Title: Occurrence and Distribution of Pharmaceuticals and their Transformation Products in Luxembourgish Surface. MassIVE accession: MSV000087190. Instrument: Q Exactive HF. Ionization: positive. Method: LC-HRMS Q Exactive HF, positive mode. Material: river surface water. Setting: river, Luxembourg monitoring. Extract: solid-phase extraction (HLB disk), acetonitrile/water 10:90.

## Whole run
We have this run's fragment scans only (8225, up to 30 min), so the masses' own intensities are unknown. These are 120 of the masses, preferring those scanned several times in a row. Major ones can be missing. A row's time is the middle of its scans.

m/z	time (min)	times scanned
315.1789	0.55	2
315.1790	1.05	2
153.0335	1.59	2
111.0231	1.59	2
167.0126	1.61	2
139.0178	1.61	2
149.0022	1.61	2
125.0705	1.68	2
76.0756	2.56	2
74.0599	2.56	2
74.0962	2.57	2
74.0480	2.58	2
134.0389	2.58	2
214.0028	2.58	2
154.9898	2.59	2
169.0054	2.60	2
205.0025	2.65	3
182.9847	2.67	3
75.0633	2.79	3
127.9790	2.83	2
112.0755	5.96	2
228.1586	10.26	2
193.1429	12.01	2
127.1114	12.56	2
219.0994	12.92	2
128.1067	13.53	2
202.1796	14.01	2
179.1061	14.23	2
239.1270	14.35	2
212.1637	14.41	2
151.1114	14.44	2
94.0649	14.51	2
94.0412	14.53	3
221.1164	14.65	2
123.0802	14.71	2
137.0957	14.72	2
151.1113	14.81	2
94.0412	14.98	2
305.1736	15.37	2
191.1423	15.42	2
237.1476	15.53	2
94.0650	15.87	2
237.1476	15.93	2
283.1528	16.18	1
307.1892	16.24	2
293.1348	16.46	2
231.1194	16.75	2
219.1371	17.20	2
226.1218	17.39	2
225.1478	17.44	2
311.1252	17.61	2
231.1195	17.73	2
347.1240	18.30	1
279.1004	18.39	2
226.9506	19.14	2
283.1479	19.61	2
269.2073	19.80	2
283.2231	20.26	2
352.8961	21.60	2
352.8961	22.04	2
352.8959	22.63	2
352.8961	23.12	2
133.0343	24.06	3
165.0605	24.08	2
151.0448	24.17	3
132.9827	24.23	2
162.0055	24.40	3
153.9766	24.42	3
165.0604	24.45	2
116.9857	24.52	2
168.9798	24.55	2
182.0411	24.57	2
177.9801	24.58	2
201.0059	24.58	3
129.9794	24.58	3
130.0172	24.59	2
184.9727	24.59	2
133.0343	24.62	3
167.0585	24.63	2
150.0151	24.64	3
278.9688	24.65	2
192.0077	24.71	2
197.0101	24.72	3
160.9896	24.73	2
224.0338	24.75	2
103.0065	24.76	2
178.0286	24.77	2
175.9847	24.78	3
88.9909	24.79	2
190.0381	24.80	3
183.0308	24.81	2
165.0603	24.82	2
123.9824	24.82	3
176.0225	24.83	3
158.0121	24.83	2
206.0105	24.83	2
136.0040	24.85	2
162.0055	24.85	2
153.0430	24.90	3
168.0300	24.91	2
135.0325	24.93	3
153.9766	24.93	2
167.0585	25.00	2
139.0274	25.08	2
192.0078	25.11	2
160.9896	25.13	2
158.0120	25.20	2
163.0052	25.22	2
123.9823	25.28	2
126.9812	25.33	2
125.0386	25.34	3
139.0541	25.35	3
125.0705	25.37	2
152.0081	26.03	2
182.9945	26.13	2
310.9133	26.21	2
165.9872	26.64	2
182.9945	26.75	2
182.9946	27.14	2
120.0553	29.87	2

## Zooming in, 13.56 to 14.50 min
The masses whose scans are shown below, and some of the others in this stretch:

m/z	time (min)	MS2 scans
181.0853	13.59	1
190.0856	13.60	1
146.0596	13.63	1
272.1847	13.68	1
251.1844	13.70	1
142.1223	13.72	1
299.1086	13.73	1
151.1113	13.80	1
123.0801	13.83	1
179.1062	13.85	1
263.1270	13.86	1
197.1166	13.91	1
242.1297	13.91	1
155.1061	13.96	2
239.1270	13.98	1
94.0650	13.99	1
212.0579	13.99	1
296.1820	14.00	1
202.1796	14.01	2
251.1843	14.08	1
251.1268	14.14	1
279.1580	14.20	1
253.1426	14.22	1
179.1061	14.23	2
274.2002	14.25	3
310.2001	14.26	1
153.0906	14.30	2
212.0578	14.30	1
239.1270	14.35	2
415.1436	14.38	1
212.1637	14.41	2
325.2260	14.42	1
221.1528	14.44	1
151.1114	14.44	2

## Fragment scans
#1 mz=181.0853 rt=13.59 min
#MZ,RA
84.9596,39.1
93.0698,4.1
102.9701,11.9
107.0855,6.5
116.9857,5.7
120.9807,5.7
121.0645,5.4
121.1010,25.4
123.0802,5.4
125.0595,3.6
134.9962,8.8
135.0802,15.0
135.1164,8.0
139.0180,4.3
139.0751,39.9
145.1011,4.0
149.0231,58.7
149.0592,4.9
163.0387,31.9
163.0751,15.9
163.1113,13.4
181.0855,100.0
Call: Composition C10H13O3+; not identified further.

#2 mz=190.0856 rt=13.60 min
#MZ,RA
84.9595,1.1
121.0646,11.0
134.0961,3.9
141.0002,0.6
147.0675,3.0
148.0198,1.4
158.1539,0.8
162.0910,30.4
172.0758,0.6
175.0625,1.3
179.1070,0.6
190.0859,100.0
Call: Composition C11H12NO2+; not identified further.
Peaks: 190.0859 = precursor; 162.0910 = C10H12NO+; 134.0961 = C9H12N+; 121.0646 = C8H9O+

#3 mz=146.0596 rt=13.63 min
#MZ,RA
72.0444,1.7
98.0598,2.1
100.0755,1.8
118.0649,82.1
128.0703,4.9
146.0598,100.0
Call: Composition C9H8NO+; not identified further.
Peaks: 146.0598 = precursor; 118.0649 = C8H8N+

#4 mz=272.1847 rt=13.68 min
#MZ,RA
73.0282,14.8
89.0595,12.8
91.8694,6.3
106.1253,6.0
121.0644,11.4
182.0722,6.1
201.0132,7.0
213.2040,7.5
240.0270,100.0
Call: Fragments with one fitting formula: 89.0595 C4H9O2+, 73.0282 C3H5O2+.

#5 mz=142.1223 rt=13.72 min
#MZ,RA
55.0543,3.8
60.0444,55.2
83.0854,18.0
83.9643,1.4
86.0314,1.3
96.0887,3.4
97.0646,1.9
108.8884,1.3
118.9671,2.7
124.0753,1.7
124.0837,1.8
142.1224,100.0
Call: Likely formula C8H15NO ([M+H]+, ion C8H16NO+).
Ranked candidates for C8H15NO [M+H]+: N-Cyclohexylacetamide, CC(=O)NC1CCCCC1 0.47; not listed 0.53
Peaks: 142.1224 = precursor; 83.0854 = C6H11+; 60.0444 = C2H6NO+; 55.0543 = C4H7+

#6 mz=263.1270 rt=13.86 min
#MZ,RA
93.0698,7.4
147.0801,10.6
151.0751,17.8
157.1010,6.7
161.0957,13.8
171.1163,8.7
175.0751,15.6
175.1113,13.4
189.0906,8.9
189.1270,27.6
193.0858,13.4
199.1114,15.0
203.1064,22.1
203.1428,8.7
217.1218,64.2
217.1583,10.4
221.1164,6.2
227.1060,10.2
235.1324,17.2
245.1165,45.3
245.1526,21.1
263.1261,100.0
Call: Composition C15H19O4+; not identified further.
Peaks: 263.1261 = precursor; 245.1165 = C15H17O3+; 235.1324 = C14H19O3+; 227.1060 = C15H15O2+; 221.1164 = C13H17O3+; 217.1218 = C14H17O2+; 203.1064 = C13H15O2+; 199.1114 = C14H15O+; 193.0858 = C11H13O3+; 189.1270 = C13H17O+; 189.0906 = C12H13O2+; 175.1113 = C12H15O+; 175.0751 = C11H11O2+; 171.1163 = C13H15+; 161.0957 = C11H13O+; 157.1010 = C12H13+; 151.0751 = C9H11O2+; 147.0801 = C10H11O+; 93.0698 = C7H9+

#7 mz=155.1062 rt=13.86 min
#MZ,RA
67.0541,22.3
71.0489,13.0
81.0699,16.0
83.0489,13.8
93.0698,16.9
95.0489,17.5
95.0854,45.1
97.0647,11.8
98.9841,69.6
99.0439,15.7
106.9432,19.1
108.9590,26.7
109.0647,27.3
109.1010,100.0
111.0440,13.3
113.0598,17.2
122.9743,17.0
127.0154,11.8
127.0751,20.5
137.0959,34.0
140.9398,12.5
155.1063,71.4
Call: Likely formula C9H14O2 ([M+H]+, ion C9H15O2+).
Peaks: 155.1063 = precursor; 137.0959 = C9H13O+; 127.0751 = C7H11O2+; 113.0598 = C6H9O2+; 111.0440 = C6H7O2+; 109.1010 = C8H13+; 109.0647 = C7H9O+; 99.0439 = C5H7O2+; 97.0647 = C6H9O+; 95.0854 = C7H11+; 95.0489 = C6H7O+; 93.0698 = C7H9+; 83.0489 = C5H7O+; 81.0699 = C6H9+; 71.0489 = C4H7O+; 67.0541 = C5H7+

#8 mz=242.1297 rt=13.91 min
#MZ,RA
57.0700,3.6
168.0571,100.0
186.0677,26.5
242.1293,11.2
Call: threo-Dihydrobupropion, CC(NC(C)(C)C)C(O)c1cccc(Cl)c1; C13H20ClNO, [M+H]+. No standard was run. Class: Benzene and substituted derivatives.
Ranked candidates for C13H20ClNO [M+H]+: threo-Dihydrobupropion, CC(NC(C)(C)C)C(O)c1cccc(Cl)c1 0.97; not listed 0.03
Peaks: 242.1293 = precursor; 186.0677 = C9H13ClNO+ from *NC(C)C(O)c1cccc(Cl)c1; 168.0571 = C9H11ClN+

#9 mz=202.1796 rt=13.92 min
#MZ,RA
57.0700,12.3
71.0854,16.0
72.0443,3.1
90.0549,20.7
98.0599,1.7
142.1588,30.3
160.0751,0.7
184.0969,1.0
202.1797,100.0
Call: Likely formula C11H23NO2 ([M+H]+, ion C11H24NO2+).
Peaks: 202.1797 = precursor; 142.1588 = C9H20N+; 98.0599 = C5H8NO+; 90.0549 = C3H8NO2+; 72.0443 = C3H6NO+; 71.0854 = C5H11+; 57.0700 = C4H9+

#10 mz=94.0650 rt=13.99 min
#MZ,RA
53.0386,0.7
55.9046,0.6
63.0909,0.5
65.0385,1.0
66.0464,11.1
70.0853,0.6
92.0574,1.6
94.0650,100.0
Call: Composition C6H8N+; not identified further. Class: Benzene and substituted derivatives.
Peaks: 94.0650 = precursor; 65.0385 = C5H5+; 53.0386 = C4H5+

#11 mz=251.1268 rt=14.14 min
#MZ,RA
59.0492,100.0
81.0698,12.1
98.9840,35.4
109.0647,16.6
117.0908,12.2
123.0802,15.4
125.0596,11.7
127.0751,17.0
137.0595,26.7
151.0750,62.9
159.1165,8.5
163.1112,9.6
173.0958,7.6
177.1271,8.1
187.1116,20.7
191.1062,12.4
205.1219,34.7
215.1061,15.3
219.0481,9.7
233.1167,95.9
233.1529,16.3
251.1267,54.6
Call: Likely formula C14H18O4 ([M+H]+, ion C14H19O4+).
Peaks: 251.1267 = precursor; 233.1167 = C14H17O3+; 215.1061 = C14H15O2+; 205.1219 = C13H17O2+; 191.1062 = C12H15O2+; 187.1116 = C13H15O+; 177.1271 = C12H17O+; 173.0958 = C12H13O+; 163.1112 = C11H15O+; 159.1165 = C12H15+; 151.0750 = C9H11O2+; 137.0595 = C8H9O2+; 127.0751 = C7H11O2+; 125.0596 = C7H9O2+; 123.0802 = C8H11O+; 117.0908 = C6H13O2+; 109.0647 = C7H9O+; 81.0698 = C6H9+; 59.0492 = C3H7O+

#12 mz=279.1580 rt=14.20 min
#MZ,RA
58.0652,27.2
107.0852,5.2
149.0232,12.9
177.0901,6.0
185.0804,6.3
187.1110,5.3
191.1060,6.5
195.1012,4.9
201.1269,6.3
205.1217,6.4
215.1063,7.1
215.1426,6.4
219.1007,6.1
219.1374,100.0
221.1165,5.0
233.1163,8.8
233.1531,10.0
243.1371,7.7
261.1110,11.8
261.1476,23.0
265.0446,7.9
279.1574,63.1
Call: Tentative composition C16H23O4+.
Peaks: 279.1574 = precursor; 261.1476 = C16H21O3+; 243.1371 = C16H19O2+; 233.1531 = C15H21O2+; 233.1163 = C14H17O3+; 221.1165 = C13H17O3+; 219.1374 = C14H19O2+; 219.1007 = C13H15O3+; 215.1426 = C15H19O+; 215.1063 = C14H15O2+; 205.1217 = C13H17O2+; 201.1269 = C14H17O+; 195.1012 = C11H15O3+; 191.1060 = C12H15O2+; 187.1110 = C13H15O+; 185.0804 = C9H13O4+; 177.0901 = C11H13O2+; 149.0232 = C8H5O3+; 107.0852 = C8H11+

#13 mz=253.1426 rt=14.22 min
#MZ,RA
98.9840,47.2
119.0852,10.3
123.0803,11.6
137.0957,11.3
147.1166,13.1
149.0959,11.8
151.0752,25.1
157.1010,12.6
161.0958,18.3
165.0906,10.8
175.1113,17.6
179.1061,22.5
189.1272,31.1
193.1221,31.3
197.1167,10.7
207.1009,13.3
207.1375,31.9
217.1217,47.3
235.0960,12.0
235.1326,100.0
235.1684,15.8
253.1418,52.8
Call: Likely formula C14H20O4 ([M+H]+, ion C14H21O4+).
Peaks: 253.1418 = precursor; 235.1326 = C14H19O3+; 217.1217 = C14H17O2+; 207.1375 = C13H19O2+; 207.1009 = C12H15O3+; 197.1167 = C11H17O3+; 193.1221 = C12H17O2+; 189.1272 = C13H17O+; 179.1061 = C11H15O2+; 175.1113 = C12H15O+; 165.0906 = C10H13O2+; 161.0958 = C11H13O+; 157.1010 = C12H13+; 151.0752 = C9H11O2+; 149.0959 = C10H13O+; 147.1166 = C11H15+; 137.0957 = C9H13O+; 123.0803 = C8H11O+; 119.0852 = C9H11+

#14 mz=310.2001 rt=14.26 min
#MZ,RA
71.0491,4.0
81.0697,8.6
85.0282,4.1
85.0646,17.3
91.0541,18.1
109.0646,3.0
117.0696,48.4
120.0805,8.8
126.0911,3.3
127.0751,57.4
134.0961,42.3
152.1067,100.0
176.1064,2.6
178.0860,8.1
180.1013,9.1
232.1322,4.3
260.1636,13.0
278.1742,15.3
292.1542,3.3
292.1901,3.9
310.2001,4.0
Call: Likely formula C17H27NO4 ([M+H]+, ion C17H28NO4+).
Peaks: 310.2001 = precursor; 278.1742 = C16H24NO3+; 260.1636 = C16H22NO2+; 232.1322 = C14H18NO2+; 180.1013 = C10H14NO2+; 178.0860 = C10H12NO2+; 152.1067 = C9H14NO+; 134.0961 = C9H12N+; 127.0751 = C7H11O2+; 120.0805 = C8H10N+; 117.0696 = C9H9+; 91.0541 = C7H7+; 85.0646 = C5H9O+; 85.0282 = C4H5O2+; 81.0697 = C6H9+; 71.0491 = C4H7O+

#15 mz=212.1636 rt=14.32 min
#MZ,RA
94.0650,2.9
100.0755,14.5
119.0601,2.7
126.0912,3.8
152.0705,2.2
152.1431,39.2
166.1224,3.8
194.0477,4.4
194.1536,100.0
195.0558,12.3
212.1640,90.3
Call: Likely formula C12H21NO2 ([M+H]+, ion C12H22NO2+).
Peaks: 212.1640 = precursor; 194.1536 = C12H20NO+; 152.1431 = C10H18N+; 100.0755 = C5H10NO+

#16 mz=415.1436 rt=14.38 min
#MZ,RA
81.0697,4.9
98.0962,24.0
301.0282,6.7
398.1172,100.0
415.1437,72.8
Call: flecainide, O=C(NCC1CCCCN1)c1cc(OCC(F)(F)F)ccc1OCC(F)(F)F; C17H20F6N2O3, [M+H]+. No standard was run.
Ranked candidates for C17H20F6N2O3 [M+H]+: flecainide, O=C(NCC1CCCCN1)c1cc(OCC(F)(F)F)ccc1OCC(F)(F)F 0.95; not listed 0.05
Peaks: 415.1437 = precursor; 398.1172 = C17H18F6NO3+; 301.0282 = C11H7F6O3+ from *C(=O)c1cc(OCC(F)(F)F)ccc1OCC(F)(F)F; 98.0962 = C6H12N+ from *CC1CCCCN1; 81.0697 = C6H9+

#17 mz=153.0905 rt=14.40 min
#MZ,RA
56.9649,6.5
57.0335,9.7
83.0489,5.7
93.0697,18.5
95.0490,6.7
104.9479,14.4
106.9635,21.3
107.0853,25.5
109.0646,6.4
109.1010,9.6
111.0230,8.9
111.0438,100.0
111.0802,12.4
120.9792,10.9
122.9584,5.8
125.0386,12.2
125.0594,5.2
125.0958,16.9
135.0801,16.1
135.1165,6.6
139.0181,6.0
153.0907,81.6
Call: Composition C9H13O2+; not identified further.
Peaks: 153.0907 = precursor; 135.0801 = C9H11O+; 125.0958 = C8H13O+; 125.0594 = C7H9O2+; 111.0802 = C7H11O+; 111.0438 = C6H7O2+; 109.1010 = C8H13+; 109.0646 = C7H9O+; 107.0853 = C8H11+; 95.0490 = C6H7O+; 93.0697 = C7H9+; 83.0489 = C5H7O+; 57.0335 = C3H5O+

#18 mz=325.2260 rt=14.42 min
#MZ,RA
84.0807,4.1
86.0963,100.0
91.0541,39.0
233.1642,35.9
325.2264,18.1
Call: Denatonium, CC[N+](CC)(CC(=O)Nc1c(C)cccc1C)Cc1ccccc1; C21H29N2O, [M]+. No standard was run.
Ranked candidates for C21H29N2O [M]+: Denatonium, CC[N+](CC)(CC(=O)Nc1c(C)cccc1C)Cc1ccccc1 0.90; not listed 0.10
Peaks: 325.2264 = precursor; 233.1642 = C14H21N2O+; 91.0541 = C7H7+ benzyl/tropylium; 86.0963 = C5H12N+; 84.0807 = C5H10N+

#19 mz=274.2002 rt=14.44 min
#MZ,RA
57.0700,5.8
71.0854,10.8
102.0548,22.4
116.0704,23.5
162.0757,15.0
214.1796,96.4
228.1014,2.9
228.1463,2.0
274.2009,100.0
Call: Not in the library, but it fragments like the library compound (CCCCCCCCNC(CC(=O)O)C(=O)O) offset by +28.0313 = +C2H4. Likely C14H27NO4, observed as [M+H]+. Treat the relationship as a lead only.
Peaks: 274.2009 = precursor; 214.1796 = C12H24NO2+; 162.0757 = C6H12NO4+; 116.0704 = C5H10NO2+; 102.0548 = C4H8NO2+; 71.0854 = C5H11+; 57.0700 = C4H9+

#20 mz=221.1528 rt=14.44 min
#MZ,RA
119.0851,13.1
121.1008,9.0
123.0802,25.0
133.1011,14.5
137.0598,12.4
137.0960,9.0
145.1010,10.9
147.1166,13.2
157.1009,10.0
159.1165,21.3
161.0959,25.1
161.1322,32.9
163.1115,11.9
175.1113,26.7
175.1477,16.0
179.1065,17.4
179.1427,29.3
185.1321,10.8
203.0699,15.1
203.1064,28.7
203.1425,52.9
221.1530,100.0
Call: Composition C14H21O2+; not identified further.
Peaks: 221.1530 = precursor; 203.1425 = C14H19O+; 185.1321 = C14H17+; 179.1427 = C12H19O+; 179.1065 = C11H15O2+; 175.1477 = C13H19+; 175.1113 = C12H15O+; 163.1115 = C11H15O+; 161.1322 = C12H17+; 161.0959 = C11H13O+; 159.1165 = C12H15+; 157.1009 = C12H13+; 147.1166 = C11H15+; 145.1010 = C11H13+; 137.0960 = C9H13O+; 137.0598 = C8H9O2+; 133.1011 = C10H13+; 123.0802 = C8H11O+; 121.1008 = C9H13+; 119.0851 = C9H11+

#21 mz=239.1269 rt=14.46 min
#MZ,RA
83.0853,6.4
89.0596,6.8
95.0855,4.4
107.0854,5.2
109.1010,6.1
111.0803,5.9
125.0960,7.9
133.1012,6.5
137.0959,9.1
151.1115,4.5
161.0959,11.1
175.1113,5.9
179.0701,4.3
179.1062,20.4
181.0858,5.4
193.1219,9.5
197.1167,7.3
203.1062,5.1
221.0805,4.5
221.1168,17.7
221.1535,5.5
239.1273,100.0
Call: Likely formula C13H18O4 ([M+H]+, ion C13H19O4+).
Peaks: 239.1273 = precursor; 221.1168 = C13H17O3+; 203.1062 = C13H15O2+; 197.1167 = C11H17O3+; 193.1219 = C12H17O2+; 181.0858 = C10H13O3+; 179.1062 = C11H15O2+; 179.0701 = C10H11O3+; 175.1113 = C12H15O+; 161.0959 = C11H13O+; 151.1115 = C10H15O+; 137.0959 = C9H13O+; 133.1012 = C10H13+; 125.0960 = C8H13O+; 111.0803 = C7H11O+; 109.1010 = C8H13+; 107.0854 = C8H11+; 95.0855 = C7H11+; 89.0596 = C4H9O2+; 83.0853 = C6H11+

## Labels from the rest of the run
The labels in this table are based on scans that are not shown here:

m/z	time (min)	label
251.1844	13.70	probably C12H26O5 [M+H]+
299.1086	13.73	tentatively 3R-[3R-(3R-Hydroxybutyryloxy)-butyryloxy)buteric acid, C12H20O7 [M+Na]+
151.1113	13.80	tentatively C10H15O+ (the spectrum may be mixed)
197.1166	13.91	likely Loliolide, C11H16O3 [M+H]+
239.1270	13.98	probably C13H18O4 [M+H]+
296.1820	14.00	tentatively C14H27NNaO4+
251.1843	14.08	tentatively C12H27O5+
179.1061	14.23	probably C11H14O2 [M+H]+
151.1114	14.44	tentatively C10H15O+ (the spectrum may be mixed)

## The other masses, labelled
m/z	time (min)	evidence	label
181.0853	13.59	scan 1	probably C10H13O3+
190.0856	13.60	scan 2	C11H12NO2+
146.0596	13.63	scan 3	C9H8NO+
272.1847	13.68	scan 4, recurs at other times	unknown (perhaps background, or a peak's tail)
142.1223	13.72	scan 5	probably C8H15NO [M+H]+
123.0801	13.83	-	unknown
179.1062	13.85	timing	probably [M+H-H2O]+ of the molecule that gives 197.1166 (likely Loliolide)
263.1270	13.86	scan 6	C15H19O4+
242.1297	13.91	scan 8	threo-Dihydrobupropion, C13H20ClNO [M+H]+
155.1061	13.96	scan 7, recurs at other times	probably C9H14O2 [M+H]+ (perhaps background, or a peak's tail)
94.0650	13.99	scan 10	C6H8N+
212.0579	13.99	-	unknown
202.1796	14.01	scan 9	probably C11H23NO2 [M+H]+
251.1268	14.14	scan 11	probably C14H18O4 [M+H]+
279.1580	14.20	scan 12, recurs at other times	tentatively C16H23O4+ (perhaps background, or a peak's tail)
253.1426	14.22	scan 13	probably C14H20O4 [M+H]+
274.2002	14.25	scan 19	probably C14H27NO4 [M+H]+
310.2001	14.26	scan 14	probably C17H27NO4 [M+H]+
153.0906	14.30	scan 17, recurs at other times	C9H13O2+ (perhaps background, or a peak's tail)
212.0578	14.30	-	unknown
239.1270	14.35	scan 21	probably C13H18O4 [M+H]+
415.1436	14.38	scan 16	flecainide, C17H20F6N2O3 [M+H]+
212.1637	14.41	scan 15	probably C12H21NO2 [M+H]+
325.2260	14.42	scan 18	Denatonium, C21H29N2O [M]+, usually a lab contaminant
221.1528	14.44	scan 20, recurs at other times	C14H21O2+ (perhaps background, or a peak's tail)

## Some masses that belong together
- At 13.91 min, 2 masses probably come from one molecule, likely Loliolide (C11H16O3): 197.1166 [M+H]+ and 179.1062 [M+H-H2O]+.